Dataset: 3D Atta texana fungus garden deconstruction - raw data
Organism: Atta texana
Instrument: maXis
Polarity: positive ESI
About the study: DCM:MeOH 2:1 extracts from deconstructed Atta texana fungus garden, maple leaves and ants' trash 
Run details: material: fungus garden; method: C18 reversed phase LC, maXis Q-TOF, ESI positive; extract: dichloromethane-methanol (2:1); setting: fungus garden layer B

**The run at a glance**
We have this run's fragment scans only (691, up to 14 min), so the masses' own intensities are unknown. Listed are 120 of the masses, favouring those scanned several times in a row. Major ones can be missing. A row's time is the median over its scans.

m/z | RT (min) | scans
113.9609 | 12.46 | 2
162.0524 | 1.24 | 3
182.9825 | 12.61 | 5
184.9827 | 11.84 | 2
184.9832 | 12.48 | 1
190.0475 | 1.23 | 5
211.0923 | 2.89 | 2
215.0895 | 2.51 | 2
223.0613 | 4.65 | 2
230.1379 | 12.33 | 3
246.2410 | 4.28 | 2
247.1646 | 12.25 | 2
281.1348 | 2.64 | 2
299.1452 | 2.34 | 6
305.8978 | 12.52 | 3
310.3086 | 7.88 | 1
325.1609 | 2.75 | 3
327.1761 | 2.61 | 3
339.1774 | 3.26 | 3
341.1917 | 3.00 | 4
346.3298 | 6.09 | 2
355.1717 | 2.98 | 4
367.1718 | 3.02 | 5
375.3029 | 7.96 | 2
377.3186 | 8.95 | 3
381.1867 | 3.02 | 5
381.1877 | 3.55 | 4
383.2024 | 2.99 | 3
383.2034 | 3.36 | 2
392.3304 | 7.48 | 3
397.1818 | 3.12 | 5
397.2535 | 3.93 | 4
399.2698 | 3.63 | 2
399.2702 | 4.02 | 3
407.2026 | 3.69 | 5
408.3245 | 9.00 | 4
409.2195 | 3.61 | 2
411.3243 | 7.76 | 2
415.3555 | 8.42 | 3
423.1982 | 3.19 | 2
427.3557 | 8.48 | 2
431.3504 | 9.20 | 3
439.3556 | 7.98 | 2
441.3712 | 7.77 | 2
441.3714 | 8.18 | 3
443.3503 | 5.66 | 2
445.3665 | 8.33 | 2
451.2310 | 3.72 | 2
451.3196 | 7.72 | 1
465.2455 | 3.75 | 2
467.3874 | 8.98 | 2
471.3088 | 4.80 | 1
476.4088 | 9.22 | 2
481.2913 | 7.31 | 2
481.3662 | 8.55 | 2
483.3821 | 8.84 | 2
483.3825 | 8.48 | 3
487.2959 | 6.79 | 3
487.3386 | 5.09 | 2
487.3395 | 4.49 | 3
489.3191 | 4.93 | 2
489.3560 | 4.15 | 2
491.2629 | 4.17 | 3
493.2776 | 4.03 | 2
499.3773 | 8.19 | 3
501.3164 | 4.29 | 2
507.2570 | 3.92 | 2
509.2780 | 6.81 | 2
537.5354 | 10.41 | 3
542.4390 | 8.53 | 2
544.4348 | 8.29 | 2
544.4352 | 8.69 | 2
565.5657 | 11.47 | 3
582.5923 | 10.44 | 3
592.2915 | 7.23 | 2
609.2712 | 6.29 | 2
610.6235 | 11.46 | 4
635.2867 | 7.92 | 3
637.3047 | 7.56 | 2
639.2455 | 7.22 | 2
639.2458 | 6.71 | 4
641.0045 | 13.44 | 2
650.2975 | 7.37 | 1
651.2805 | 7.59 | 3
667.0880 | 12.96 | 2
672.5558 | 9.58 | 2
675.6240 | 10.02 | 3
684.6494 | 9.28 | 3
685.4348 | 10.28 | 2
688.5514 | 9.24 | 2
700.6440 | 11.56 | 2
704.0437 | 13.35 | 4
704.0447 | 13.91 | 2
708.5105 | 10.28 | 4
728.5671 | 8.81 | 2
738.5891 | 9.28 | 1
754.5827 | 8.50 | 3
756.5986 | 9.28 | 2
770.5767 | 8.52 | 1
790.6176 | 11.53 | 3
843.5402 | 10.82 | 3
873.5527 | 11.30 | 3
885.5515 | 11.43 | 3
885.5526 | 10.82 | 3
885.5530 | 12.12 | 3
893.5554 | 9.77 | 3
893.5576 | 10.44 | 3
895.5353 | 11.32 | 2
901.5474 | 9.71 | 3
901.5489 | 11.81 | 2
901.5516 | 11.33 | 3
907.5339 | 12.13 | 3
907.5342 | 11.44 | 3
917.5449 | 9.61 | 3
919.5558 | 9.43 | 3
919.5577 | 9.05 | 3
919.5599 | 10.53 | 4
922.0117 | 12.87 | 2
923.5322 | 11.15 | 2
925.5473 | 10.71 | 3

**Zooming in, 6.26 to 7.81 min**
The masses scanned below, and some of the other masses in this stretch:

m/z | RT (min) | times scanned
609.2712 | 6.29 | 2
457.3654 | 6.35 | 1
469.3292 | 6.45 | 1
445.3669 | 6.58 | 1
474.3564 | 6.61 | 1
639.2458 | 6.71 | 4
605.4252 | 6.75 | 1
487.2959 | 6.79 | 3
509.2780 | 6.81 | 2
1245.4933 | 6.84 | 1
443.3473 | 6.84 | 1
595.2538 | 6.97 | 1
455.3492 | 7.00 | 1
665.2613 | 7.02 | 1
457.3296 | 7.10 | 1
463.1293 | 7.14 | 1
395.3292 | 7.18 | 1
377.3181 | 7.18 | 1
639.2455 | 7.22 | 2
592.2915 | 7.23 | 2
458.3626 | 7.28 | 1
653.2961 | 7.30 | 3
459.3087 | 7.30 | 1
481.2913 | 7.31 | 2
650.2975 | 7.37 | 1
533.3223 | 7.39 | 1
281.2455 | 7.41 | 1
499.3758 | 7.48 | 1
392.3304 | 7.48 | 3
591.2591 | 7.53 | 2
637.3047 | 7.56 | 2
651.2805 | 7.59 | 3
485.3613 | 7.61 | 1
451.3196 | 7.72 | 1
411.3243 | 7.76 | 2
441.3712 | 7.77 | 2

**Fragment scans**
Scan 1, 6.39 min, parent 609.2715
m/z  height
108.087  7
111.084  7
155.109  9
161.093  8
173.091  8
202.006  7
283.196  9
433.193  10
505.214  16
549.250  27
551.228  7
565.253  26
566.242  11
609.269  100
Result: Precursor loses C2H4O2 to 549.250.

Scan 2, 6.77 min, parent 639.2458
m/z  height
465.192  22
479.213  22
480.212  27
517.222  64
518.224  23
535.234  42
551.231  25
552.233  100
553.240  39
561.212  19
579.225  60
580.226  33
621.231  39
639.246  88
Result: C35H35N4O8+; most likely C35H34N4O8 as [M+H]+. No structure assigned. Confidence 0.94. Class: Tetrapyrroles and derivatives.

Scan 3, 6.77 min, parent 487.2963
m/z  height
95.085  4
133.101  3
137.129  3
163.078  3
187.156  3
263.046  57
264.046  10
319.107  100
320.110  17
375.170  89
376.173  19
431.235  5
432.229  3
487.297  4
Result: C29H44O4P+; most likely C29H43O4P as [M+H]+. No structure assigned. A better scan would help confirm this. Confidence 0.77.
Candidates for C29H43O4P [M+H]+, with the chance of each:
CC(C)(C)c1cc2c(c(C(C)(C)C)c1)OP(=O)(O)Oc1c(cc(C(C)(C)C)cc1C(C)(C)C)C2 (0.16)
something else (0.84)

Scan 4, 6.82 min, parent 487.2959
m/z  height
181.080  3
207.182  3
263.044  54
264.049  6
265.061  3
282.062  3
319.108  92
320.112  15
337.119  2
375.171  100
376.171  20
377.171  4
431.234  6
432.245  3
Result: C29H44O4P+; most likely C29H43O4P as [M+H]+. No structure assigned. A better scan would help confirm this. Confidence 0.77.
Candidates for C29H43O4P [M+H]+, with the chance of each:
CC(C)(C)c1cc2c(c(C(C)(C)C)c1)OP(=O)(O)Oc1c(cc(C(C)(C)C)cc1C(C)(C)C)C2 (0.16)
something else (0.84)

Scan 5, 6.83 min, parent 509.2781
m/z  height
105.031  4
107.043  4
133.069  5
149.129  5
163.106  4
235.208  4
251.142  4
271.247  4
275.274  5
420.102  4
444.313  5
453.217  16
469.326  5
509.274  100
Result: Elutes with scan 3, and together they fit one molecule, C29H43O4P, as [M+H]+ there and [M+Na]+ here. Without that clue: Precursor loses C4H8 to 453.217.

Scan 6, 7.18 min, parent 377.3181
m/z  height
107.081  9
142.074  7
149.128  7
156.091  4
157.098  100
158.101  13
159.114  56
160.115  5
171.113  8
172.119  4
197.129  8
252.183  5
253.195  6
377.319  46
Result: Tentative composition C28H41+. A better scan would help confirm this. Much of the strong signal is not assigned to this ion.

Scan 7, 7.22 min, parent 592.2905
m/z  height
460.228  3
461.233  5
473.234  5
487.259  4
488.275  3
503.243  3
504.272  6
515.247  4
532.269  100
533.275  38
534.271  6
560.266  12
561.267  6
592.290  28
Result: Assigned ions: 560.266 C34H34N5O3+, 532.269 C33H34N5O2+, 487.259 C30H35N2O4+, 473.234 C31H29N4O+, 461.233 C30H29N4O+. C35H38N5O4+; most likely C35H37N5O4 as [M+H]+. No structure assigned. Confidence 0.73. Class: Tetrapyrroles and derivatives.

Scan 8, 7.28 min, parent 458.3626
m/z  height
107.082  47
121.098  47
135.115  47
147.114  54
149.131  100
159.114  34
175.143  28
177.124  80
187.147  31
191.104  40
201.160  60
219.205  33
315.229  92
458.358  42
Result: Not annotated.

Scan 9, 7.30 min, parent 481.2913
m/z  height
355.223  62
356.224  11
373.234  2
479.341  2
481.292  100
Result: C28H42NaO5+; most likely C28H42O5 as [M+Na]+. No structure assigned. Confidence 0.83. Class: Prenol lipids.

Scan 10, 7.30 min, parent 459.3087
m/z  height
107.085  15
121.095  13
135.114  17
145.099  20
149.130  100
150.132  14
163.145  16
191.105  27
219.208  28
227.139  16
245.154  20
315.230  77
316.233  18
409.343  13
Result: Comes out with scan 9, and together they fit one molecule, C28H42O5, as [M+Na]+ there and [M+H]+ here. So this ion is probably C28H43O5+.

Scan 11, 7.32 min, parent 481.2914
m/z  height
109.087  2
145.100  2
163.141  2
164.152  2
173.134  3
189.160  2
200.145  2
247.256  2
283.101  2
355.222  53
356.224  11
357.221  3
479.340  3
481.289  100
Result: Tentative composition C28H42NaO5+. A better scan would help confirm this.

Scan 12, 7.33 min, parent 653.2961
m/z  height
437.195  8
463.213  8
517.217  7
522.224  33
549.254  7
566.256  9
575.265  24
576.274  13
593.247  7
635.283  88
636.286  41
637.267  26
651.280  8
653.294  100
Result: Assigned product ions: 637.267 C36H37N4O7+, 635.283 C37H39N4O6+, 575.265 C35H35N4O4+, 566.256 C35H36NO6+, 522.224 C28H32N3O7+. Tentative composition C37H41N4O7+. Confidence 0.58.

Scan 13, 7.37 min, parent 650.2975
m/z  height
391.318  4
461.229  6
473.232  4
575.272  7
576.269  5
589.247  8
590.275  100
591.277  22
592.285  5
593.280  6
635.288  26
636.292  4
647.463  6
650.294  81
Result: Tentative composition C37H40N5O6+. A better scan would help confirm this. Confidence 0.78.

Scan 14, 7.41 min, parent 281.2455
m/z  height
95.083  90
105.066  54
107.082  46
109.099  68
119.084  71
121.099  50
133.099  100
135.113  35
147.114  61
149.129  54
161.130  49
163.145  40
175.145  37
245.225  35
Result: Precursor loses 2 H2O to 245.225.

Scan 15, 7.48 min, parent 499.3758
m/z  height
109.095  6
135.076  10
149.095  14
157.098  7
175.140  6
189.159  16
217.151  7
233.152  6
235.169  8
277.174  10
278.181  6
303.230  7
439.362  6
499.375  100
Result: Tentative composition C32H51O4+. A better scan would help confirm this.

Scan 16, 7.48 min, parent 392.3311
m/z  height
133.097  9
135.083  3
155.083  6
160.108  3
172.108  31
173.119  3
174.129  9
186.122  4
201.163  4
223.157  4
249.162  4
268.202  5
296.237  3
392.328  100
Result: Fragments with one fitting formula: 133.097 C5H13N2O2+.

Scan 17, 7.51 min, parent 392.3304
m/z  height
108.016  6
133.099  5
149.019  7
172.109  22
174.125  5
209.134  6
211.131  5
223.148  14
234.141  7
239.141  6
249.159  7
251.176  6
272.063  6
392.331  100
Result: Tentative composition C28H42N+. A better scan would help confirm this.

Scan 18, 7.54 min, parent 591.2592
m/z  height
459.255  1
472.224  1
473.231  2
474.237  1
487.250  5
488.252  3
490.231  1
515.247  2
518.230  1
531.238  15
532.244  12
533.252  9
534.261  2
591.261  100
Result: Tentative composition C35H35N4O5+. Another ion of the same compound would help confirm this. Confidence 0.67.

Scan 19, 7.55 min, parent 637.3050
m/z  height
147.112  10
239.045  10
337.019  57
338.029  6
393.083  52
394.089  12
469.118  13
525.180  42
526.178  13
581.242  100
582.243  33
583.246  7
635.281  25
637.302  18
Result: Precursor loses C4H8 to 581.242. Fragments with one fitting formula: 147.112 C6H15N2O2+.

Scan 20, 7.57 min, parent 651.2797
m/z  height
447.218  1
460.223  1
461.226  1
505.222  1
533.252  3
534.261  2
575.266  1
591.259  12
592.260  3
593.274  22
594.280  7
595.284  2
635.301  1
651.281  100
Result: Tentative composition C37H39N4O7+. A better scan would help confirm this. Confidence 0.75.

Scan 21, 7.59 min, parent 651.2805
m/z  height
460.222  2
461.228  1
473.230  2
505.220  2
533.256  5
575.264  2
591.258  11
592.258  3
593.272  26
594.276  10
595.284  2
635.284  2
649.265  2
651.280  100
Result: Tentative composition C37H39N4O7+. A better scan would help confirm this.

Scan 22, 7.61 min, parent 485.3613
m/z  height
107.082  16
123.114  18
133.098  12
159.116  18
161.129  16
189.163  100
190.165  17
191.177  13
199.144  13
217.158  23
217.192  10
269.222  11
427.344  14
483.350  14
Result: Fragments: 217.158 C15H21O+, 189.163 C14H21+. The ion is C31H49O4+.

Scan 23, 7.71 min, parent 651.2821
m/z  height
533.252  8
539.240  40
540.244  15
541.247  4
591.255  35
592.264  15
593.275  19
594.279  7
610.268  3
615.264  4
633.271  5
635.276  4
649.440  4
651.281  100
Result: Tentative composition C37H39N4O7+. A better scan would help confirm this.

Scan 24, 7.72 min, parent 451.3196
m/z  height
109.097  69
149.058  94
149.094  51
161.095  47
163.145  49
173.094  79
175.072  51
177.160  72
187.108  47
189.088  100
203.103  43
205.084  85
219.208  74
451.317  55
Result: Not annotated.

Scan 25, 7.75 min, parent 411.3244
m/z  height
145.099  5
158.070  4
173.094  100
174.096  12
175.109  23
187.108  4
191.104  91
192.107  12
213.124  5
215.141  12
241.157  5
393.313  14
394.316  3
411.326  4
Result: The ion is C28H43O2+. A better scan would help confirm this. Much of the strong signal is not assigned to this ion.

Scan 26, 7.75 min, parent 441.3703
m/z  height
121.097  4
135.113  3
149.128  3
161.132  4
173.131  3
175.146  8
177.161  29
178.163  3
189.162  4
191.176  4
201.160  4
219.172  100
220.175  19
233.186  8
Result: The ion is C30H49O2+. A better scan would help confirm this. Much of the strong signal is not assigned to this ion.

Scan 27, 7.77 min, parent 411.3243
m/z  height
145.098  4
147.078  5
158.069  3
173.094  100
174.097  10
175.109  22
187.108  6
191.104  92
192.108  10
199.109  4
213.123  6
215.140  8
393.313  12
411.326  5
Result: The ion is C28H43O2+. A better scan would help confirm this. Much of the strong signal is not assigned to this ion.

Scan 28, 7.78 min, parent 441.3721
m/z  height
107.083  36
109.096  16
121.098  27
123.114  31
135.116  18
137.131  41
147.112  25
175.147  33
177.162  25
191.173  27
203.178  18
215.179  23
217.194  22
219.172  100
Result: The ion is C30H49O2+. A better scan would help confirm this. Much of the strong signal is not assigned to this ion.

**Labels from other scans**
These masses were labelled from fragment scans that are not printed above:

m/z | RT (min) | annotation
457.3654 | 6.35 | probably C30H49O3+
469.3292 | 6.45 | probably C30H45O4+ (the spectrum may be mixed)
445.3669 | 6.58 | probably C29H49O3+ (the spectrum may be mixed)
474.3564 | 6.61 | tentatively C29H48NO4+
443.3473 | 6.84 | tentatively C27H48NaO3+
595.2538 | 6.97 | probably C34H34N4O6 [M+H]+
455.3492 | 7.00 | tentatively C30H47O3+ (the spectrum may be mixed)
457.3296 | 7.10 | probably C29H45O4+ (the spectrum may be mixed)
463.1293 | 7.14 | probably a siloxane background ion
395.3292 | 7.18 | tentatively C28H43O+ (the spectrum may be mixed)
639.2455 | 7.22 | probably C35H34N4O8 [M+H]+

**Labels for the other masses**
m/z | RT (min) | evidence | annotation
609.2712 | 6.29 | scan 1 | not assigned
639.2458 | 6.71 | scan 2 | probably C35H34N4O8 [M+H]+
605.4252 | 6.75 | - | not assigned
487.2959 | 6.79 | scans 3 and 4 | probably C29H43O4P [M+H]+
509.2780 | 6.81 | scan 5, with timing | probably [M+Na]+ of the molecule that gives 487.2959 (C29H43O4P)
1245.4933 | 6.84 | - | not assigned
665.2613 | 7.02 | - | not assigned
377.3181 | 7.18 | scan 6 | tentatively C28H41+ (the spectrum may be mixed)
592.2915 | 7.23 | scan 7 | probably C35H37N5O4 [M+H]+
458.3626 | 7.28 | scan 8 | not assigned
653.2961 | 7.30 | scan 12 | tentatively C37H41N4O7+
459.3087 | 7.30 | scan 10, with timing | probably [M+H]+ of the molecule that gives 481.2913 (C28H42O5)
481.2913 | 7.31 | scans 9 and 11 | probably C28H42O5 [M+Na]+
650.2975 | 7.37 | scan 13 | tentatively C37H40N5O6+
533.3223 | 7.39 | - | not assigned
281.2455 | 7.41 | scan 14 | not assigned
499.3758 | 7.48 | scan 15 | tentatively C32H51O4+
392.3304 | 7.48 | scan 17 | tentatively C28H42N+
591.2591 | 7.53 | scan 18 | tentatively C35H35N4O5+
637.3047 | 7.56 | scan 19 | not assigned
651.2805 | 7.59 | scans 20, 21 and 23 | tentatively C37H39N4O7+
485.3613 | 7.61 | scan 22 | probably C31H49O4+
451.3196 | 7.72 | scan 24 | not assigned
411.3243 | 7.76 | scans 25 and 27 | probably C28H43O2+ (the spectrum may be mixed)
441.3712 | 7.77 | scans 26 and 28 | probably C30H49O2+ (the spectrum may be mixed)

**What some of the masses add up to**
- At 6.79 min, 2 masses probably come from one molecule, C29H43O4P: 487.2959 [M+H]+ and 509.2780 [M+Na]+.
- At 7.31 min, 2 masses probably come from one molecule, C28H42O5: 481.2913 [M+Na]+ and 459.3087 [M+H]+.